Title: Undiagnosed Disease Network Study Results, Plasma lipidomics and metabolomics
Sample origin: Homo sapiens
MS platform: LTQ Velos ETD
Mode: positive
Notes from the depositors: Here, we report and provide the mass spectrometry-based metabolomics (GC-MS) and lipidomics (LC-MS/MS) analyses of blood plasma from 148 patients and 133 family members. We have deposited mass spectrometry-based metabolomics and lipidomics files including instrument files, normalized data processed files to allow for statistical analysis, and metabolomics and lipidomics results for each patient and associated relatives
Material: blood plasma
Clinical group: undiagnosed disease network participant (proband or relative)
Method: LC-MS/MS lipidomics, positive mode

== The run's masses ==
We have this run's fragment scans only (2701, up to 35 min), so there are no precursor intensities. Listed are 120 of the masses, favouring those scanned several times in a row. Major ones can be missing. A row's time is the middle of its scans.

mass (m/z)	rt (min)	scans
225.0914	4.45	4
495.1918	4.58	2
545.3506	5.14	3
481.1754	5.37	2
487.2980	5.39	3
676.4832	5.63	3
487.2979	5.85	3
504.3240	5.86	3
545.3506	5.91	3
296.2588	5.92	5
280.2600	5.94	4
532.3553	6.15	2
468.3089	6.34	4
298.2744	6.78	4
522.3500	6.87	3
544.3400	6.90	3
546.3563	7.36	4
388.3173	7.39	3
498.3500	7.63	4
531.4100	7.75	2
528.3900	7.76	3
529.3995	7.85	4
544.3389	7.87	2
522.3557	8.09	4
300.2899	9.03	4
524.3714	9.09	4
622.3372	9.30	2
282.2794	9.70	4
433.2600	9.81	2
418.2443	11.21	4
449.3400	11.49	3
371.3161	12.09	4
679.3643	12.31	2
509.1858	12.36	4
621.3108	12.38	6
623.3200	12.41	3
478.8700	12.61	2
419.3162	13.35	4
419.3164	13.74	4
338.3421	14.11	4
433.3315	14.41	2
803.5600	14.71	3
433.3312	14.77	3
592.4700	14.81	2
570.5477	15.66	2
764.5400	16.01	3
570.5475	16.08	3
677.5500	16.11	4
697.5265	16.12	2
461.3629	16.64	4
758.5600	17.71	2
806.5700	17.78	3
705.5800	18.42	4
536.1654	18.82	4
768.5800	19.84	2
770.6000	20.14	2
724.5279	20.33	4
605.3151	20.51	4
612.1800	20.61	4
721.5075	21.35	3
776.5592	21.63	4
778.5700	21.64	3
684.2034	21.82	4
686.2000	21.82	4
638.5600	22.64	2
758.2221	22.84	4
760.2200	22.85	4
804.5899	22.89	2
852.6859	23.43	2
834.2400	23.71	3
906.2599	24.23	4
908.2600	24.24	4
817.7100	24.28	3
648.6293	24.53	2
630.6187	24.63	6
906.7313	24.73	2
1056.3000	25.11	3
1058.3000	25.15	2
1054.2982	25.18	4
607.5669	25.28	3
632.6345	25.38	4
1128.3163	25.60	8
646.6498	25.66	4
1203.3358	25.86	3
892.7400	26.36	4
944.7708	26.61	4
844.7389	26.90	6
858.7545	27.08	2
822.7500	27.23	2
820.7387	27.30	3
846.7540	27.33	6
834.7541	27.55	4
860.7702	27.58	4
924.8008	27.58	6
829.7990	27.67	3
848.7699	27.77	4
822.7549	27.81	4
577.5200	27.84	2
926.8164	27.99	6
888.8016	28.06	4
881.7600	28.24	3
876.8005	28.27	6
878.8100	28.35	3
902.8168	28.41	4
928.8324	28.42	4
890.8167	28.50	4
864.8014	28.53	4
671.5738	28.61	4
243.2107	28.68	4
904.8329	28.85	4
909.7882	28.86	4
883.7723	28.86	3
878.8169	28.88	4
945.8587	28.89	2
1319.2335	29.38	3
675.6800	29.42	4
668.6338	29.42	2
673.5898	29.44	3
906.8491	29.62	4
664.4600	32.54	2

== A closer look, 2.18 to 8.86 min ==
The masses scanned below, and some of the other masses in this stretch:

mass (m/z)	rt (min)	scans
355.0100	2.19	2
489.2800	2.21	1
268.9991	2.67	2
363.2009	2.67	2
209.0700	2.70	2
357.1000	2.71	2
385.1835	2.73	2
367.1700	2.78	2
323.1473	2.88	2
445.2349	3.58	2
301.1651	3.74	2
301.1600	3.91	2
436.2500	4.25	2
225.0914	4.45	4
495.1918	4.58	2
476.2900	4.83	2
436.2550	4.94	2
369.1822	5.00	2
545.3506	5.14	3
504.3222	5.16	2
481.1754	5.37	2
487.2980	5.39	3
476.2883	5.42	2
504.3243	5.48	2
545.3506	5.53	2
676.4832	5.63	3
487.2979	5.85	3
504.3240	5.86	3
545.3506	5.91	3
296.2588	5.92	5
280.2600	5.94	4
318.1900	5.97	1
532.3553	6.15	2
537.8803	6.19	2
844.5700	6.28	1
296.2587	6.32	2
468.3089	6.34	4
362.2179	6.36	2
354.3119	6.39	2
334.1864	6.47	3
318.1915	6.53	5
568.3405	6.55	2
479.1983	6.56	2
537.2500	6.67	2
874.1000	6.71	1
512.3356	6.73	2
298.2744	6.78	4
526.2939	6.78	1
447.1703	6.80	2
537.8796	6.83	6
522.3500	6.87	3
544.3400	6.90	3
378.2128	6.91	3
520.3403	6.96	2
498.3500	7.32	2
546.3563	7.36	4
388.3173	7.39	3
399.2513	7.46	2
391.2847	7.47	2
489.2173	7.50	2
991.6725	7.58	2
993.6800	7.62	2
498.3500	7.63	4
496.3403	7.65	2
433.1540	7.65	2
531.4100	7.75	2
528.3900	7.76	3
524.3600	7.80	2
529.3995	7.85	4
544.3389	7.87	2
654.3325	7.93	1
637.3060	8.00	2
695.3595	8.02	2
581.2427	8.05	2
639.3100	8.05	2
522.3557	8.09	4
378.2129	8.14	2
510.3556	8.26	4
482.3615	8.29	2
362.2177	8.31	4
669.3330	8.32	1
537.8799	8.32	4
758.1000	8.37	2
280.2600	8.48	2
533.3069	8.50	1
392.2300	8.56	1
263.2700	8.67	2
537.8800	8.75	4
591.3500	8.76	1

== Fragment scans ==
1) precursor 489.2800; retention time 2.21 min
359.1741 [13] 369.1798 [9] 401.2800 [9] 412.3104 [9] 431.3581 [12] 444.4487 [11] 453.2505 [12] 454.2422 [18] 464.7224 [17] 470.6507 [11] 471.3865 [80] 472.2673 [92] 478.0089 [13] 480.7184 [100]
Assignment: Precursor loses H2O + NH3 to 454.2422.

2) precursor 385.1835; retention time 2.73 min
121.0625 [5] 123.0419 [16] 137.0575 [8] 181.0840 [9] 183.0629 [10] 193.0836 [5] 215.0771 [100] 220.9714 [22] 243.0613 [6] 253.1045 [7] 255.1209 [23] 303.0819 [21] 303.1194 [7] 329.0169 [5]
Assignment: Tentative formulas, best first: C17H30NaO8+ 0.14.

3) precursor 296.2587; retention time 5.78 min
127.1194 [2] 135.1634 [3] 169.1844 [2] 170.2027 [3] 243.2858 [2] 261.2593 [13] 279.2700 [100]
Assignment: Ion formula C18H34NO2+; adduct and structure open. This scan alone may not settle the call. Much of the strong signal is not assigned to this ion.

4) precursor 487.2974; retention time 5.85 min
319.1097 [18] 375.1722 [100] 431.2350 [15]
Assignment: Tentatively CC(C)(C)c1cc2c(c(C(C)(C)C)c1)OP(=O)(O)Oc1c(cc(C(C)(C)C)cc1C(C)(C)C)C2 (C29H43O4P, [M+H]+).
Ranked candidates for C29H43O4P [M+H]+: CC(C)(C)c1cc2c(c(C(C)(C)C)c1)OP(=O)(O)Oc1c(cc(C(C)(C)C)cc1C(C)(C)C)C2 0.54 | CC(C)(C)c1ccc2c(C(C)(C)C)c1Cc1c(C(C)(C)C)ccc(c1C(C)(C)C)OP(=O)(O)O2 0.04 | COP1(=O)Oc2c(cc(C(C)(C)C)cc2C(C)(C)C)-c2cc(C(C)(C)C)cc(C(C)(C)C)c2O1 0.04 | CC(C)(C)c1cc2c(c(C(C)(C)C)c1)Cc1c(cc(C(C)(C)C)cc1C(C)(C)C)OP(=O)(O)O2 0.04 | not listed 0.34
Assigned peaks: m/z 319.1097 C17H20O4P+ | m/z 375.1722 C21H28O4P+ | m/z 431.2350 C25H36O4P+ (C4H8 lost)

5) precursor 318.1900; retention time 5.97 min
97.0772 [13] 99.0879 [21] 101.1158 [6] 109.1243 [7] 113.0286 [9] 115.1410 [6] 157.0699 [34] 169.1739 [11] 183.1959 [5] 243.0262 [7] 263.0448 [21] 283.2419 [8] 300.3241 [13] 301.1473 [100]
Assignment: Tentative composition C15H28NO6+. This scan alone may not settle the call.

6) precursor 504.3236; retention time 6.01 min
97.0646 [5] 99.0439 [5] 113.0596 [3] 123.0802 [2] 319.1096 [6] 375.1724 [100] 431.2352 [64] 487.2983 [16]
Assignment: Appears at about the same time as scan 4, and the two masses fit one molecule, C29H43O4P, as [M+H]+ there and [M+NH4]+ here. So this ion is probably C29H47NO4P+.
Ranked candidates for C29H43O4P [M+NH4]+: CC(C)(C)c1cc2c(c(C(C)(C)C)c1)OP(=O)(O)Oc1c(cc(C(C)(C)C)cc1C(C)(C)C)C2 0.47 | not listed 0.53
Assigned peaks: m/z 97.0646 C6H9O+ | m/z 319.1096 C17H20O4P+ | m/z 375.1724 C21H28O4P+ | m/z 431.2352 C25H36O4P+ (C4H11N lost) | m/z 487.2983 C29H44O4P+ (NH3 lost)

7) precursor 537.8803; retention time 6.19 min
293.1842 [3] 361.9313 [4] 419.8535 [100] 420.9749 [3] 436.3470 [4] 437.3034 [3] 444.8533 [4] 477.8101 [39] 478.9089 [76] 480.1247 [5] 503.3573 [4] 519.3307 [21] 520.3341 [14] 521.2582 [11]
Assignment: Likely inorganic or metal-containing ion. This scan alone may not settle the call.

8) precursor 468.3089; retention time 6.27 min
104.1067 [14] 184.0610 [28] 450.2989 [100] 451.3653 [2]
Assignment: Tentative composition C22H47NO7P+.
Assigned peaks: m/z 104.1067 C5H14NO+ | m/z 184.0610 C8H10NO4+ | m/z 450.2989 C22H45NO6P+ (H2O lost)

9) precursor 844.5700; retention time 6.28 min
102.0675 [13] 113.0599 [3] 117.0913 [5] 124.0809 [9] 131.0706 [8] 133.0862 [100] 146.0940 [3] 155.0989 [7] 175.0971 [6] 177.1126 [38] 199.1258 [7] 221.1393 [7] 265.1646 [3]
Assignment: Small ions: 133.0862 C6H13O3+, 131.0706 C6H11O3+, 117.0913 C6H13O2+. Often a marker: 133.0862 (polyethylene glycol unit); isomers are possible.

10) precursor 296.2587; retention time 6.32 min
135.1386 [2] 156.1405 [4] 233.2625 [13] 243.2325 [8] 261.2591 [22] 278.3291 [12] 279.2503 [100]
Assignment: Ion formula C18H34NO2+; adduct and structure open. This scan alone may not settle the call. Much of the strong signal is not assigned to this ion.

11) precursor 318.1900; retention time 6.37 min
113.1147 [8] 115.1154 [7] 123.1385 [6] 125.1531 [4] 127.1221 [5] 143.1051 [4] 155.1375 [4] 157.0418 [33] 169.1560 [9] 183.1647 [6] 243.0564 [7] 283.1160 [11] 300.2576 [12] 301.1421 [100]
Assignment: Tentative composition C15H28NO6+. This scan alone may not settle the call.

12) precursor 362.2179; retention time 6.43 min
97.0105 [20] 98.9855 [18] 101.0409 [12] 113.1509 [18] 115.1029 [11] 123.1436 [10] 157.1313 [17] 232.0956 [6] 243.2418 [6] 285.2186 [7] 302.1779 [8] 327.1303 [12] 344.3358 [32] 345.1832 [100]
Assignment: Tentative composition C17H32NO7+. This scan alone may not settle the call. Much of the strong signal is not assigned to this ion.

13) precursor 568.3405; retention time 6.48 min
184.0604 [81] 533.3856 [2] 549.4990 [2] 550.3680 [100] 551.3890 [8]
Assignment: Tentative composition C30H51NO7P+. This scan alone may not settle the call. Much of the strong signal is not assigned to this ion.

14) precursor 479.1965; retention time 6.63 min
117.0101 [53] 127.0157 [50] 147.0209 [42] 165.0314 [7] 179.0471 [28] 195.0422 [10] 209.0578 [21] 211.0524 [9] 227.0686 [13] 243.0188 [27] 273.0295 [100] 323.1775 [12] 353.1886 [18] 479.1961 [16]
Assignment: C21H37O8P2+; most likely C21H36O8P2 as [M+H]+. No structure assigned.
Ranked candidates for C21H36O8P2 [M+H]+: COP(=O)(OC)OCC1(CO)COP(Oc2ccc(C(C)(C)C)cc2C(C)(C)C)OC1 (in silico) 0.13 | not listed 0.87
Assigned peaks: m/z 127.0157 C2H8O4P+ | m/z 147.0209 C5H8O3P+ | m/z 165.0314 C5H10O4P+ | m/z 179.0471 C6H12O4P+ | m/z 195.0422 C6H12O5P+ | m/z 209.0578 C7H14O5P+ | m/z 211.0524 C10H12O3P+ | m/z 243.0188 C6H13O6P2+ | m/z 273.0295 C7H15O7P2+ | m/z 323.1775 C18H28O3P+ | m/z 353.1886 C19H30O4P+ | m/z 479.1961 precursor

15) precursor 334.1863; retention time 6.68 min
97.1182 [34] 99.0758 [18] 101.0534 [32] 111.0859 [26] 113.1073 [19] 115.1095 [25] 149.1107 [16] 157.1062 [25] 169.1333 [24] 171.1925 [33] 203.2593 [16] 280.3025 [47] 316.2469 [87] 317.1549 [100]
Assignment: Ion formula C15H28NO7+; adduct and structure open. This scan alone may not settle the call.

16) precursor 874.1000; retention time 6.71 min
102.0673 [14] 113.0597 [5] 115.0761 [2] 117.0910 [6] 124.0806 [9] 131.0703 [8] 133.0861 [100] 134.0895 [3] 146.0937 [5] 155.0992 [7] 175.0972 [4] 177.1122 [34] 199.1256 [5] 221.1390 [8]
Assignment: Small ions: 133.0861 C6H13O3+, 131.0703 C6H11O3+, 117.0910 C6H13O2+. Often a marker: 133.0861 (polyethylene glycol unit); isomers are possible.

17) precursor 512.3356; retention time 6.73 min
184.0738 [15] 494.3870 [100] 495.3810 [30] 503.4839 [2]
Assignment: Tentative composition C24H51NO8P+. This scan alone may not settle the call. Much of the strong signal is not assigned to this ion.

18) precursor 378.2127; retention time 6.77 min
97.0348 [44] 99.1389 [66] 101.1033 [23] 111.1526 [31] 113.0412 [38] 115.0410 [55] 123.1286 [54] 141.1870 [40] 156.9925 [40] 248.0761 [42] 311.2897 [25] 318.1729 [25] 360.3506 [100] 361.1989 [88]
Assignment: Unassigned.

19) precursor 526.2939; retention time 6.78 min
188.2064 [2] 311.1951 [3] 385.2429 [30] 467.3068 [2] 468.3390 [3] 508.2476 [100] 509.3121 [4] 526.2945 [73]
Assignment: Tentative composition C30H36N7O2+. This scan alone may not settle the call.

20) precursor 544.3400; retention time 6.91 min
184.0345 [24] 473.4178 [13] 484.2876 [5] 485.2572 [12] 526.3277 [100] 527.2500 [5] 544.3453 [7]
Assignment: Tentative composition C28H51NO7P+. This scan alone may not settle the call.
Assigned peaks: m/z 526.3277 C28H49NO6P+ (H2O lost) | m/z 544.3453 precursor

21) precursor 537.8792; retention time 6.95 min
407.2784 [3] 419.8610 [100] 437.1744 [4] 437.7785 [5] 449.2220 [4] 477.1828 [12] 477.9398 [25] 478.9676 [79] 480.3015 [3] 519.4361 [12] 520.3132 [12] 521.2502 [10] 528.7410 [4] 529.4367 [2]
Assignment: Likely inorganic or metal-containing ion.

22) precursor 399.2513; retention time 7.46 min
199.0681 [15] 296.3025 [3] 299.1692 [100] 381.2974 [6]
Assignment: Ion formula C18H40O7P+; adduct and structure open. This scan alone may not settle the call. Much of the strong signal is not assigned to this ion.

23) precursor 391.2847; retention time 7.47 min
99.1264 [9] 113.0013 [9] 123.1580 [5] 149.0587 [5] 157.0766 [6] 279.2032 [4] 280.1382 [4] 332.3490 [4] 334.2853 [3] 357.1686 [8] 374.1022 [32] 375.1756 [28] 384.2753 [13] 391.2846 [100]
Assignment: Ion formula C24H39O4+; adduct and structure open. This scan alone may not settle the call.

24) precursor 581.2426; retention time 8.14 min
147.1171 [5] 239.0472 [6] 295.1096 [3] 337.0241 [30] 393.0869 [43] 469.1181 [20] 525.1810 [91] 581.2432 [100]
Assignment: Tentative formulas, best first: C29H43O8P2+ 0.27. Precursor loses C4H8 to 525.1810. Small ions: 147.1171 C11H15+.

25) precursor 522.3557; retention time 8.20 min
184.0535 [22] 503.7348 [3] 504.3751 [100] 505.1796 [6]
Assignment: Ion formula C26H53NO7P+; adduct and structure open. This scan alone may not settle the call. Much of the strong signal is not assigned to this ion.

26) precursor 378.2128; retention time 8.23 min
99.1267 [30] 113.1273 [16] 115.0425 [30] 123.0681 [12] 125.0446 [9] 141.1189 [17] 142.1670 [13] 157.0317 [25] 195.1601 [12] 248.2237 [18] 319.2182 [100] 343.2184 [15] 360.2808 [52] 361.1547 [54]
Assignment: Tentative composition C17H32NO8+. This scan alone may not settle the call. Much of the strong signal is not assigned to this ion.

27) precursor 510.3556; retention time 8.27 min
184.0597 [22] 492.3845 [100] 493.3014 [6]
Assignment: Tentative composition C25H53NO7P+. This scan alone may not settle the call. Much of the strong signal is not assigned to this ion.

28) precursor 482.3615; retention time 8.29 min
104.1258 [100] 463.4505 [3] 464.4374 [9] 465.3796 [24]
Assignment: Ion formula C24H53NO6P+; adduct and structure open. This scan alone may not settle the call.

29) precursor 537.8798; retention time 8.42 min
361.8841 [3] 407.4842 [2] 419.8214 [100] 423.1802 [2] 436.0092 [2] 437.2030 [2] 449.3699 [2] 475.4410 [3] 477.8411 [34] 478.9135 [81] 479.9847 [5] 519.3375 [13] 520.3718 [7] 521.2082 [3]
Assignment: Likely inorganic or metal-containing ion.

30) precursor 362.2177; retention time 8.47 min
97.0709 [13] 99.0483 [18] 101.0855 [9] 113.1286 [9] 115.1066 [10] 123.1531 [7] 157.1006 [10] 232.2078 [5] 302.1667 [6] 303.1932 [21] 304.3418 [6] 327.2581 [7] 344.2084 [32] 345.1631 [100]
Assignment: Ion formula C17H32NO7+; adduct and structure open. This scan alone may not settle the call.

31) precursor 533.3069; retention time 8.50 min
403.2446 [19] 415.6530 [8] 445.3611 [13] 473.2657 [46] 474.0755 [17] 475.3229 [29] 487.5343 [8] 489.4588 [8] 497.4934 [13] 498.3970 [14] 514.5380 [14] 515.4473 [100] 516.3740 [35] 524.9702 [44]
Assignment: Tentative composition C25H45N2O10+. This ion alone may not settle the call.

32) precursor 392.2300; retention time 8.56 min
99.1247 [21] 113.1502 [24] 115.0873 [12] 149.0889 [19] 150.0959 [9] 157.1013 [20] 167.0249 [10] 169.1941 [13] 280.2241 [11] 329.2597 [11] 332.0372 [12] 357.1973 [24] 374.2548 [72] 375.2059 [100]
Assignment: Small ions: 157.1013 C12H13+, 115.0873 C5H11N2O+.

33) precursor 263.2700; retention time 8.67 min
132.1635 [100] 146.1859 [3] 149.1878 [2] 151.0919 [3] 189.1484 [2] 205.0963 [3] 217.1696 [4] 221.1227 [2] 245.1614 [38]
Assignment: Tentative composition C14H35N2O2+. This scan alone may not settle the call. Much of the strong signal is not assigned to this ion.

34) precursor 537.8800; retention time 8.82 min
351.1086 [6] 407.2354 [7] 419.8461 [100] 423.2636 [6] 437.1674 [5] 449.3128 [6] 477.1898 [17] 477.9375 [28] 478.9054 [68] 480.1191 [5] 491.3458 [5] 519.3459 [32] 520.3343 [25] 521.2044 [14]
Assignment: Likely inorganic or metal-containing ion. This scan alone may not settle the call.

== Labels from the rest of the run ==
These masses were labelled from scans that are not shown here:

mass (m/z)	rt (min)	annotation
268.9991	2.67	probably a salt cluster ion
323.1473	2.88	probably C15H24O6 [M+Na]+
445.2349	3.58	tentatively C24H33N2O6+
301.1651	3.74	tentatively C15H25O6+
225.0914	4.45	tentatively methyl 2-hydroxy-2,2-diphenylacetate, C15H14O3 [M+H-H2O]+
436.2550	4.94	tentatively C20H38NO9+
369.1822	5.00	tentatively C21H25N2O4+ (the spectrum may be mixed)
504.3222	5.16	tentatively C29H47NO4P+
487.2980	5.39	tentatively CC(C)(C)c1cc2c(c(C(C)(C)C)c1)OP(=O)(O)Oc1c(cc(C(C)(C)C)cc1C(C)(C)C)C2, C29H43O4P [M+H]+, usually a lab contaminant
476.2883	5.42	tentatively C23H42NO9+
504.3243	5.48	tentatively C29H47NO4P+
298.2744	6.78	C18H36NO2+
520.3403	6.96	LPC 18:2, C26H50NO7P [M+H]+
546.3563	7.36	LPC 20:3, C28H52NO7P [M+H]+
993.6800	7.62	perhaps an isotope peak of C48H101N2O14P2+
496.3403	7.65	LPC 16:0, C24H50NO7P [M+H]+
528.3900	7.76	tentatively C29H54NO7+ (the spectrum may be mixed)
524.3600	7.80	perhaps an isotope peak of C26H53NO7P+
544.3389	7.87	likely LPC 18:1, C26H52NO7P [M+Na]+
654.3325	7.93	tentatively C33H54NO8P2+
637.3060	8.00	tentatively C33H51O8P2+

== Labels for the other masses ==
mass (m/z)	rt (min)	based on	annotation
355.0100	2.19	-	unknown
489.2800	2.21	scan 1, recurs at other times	unknown (perhaps background, or a peak's tail)
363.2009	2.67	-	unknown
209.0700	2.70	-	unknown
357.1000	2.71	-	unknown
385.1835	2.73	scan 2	unknown
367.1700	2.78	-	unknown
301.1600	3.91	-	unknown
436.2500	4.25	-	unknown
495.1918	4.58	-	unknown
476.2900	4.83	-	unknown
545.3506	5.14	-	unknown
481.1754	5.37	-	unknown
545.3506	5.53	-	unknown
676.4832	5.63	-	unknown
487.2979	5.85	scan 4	tentatively CC(C)(C)c1cc2c(c(C(C)(C)C)c1)OP(=O)(O)Oc1c(cc(C(C)(C)C)cc1C(C)(C)C)C2, C29H43O4P [M+H]+, usually a lab contaminant
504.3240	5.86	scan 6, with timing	probably [M+NH4]+ of the molecule that gives 487.2979 (C29H43O4P), usually a lab contaminant
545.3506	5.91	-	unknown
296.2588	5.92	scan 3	probably C18H34NO2+ (the spectrum may be mixed)
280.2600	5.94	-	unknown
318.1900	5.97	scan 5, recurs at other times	tentatively C15H28NO6+ (perhaps background, or a peak's tail)
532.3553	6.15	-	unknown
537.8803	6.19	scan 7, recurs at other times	probably an inorganic or metal-containing ion (perhaps background, or a peak's tail)
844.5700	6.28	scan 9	unknown
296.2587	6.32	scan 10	probably C18H34NO2+ (the spectrum may be mixed)
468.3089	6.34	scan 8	tentatively C22H47NO7P+
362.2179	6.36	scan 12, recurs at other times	tentatively C17H32NO7+ (the spectrum may be mixed) (perhaps background, or a peak's tail)
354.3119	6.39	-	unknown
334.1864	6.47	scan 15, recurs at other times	probably C15H28NO7+ (perhaps background, or a peak's tail)
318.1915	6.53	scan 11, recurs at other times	tentatively C15H28NO6+ (perhaps background, or a peak's tail)
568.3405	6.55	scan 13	tentatively C30H51NO7P+ (the spectrum may be mixed)
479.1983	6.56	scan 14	probably C21H36O8P2 [M+H]+
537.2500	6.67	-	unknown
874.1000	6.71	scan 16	unknown
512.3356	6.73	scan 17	tentatively C24H51NO8P+ (the spectrum may be mixed)
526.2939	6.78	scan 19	tentatively C30H36N7O2+
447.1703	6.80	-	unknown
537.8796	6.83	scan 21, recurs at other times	probably an inorganic or metal-containing ion (perhaps background, or a peak's tail)
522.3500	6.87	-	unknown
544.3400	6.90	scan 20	tentatively C28H51NO7P+
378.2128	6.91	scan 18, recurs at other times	unknown (perhaps background, or a peak's tail)
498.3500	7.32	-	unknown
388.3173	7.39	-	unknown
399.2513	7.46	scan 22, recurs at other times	probably C18H40O7P+ (the spectrum may be mixed) (perhaps background, or a peak's tail)
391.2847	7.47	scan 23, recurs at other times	probably C24H39O4+ (perhaps background, or a peak's tail)
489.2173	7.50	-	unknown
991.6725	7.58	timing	probably [2M+H]+ of the molecule that gives 496.3403 (LPC 16:0)
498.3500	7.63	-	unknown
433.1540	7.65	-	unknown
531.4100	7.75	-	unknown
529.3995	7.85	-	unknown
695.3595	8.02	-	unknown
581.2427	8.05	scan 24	unknown
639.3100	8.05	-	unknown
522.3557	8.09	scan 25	probably C26H53NO7P+ (the spectrum may be mixed)
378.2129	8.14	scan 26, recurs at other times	tentatively C17H32NO8+ (the spectrum may be mixed) (perhaps background, or a peak's tail)
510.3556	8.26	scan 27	tentatively C25H53NO7P+ (the spectrum may be mixed)
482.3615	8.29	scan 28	probably C24H53NO6P+
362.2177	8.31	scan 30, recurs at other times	probably C17H32NO7+ (perhaps background, or a peak's tail)
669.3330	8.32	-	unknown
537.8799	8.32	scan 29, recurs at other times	probably an inorganic or metal-containing ion (perhaps background, or a peak's tail)
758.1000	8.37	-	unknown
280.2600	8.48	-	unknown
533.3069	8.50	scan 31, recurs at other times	tentatively C25H45N2O10+ (perhaps background, or a peak's tail)
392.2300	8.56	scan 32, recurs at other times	unknown (perhaps background, or a peak's tail)
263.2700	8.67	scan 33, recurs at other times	tentatively C14H35N2O2+ (the spectrum may be mixed) (perhaps background, or a peak's tail)
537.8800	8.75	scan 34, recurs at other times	probably an inorganic or metal-containing ion (perhaps background, or a peak's tail)
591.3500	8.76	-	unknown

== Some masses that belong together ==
- At 5.85 min, 2 masses probably come from one molecule, tentatively CC(C)(C)c1cc2c(c(C(C)(C)C)c1)OP(=O)(O)Oc1c(cc(C(C)(C)C)cc1C(C)(C)C)C2 (C29H43O4P), usually a lab contaminant: 487.2979 [M+H]+ and 504.3240 [M+NH4]+.
- At 7.65 min, 2 masses probably come from one molecule, LPC 16:0 (C24H50NO7P): 496.3403 [M+H]+ and 991.6725 [2M+H]+.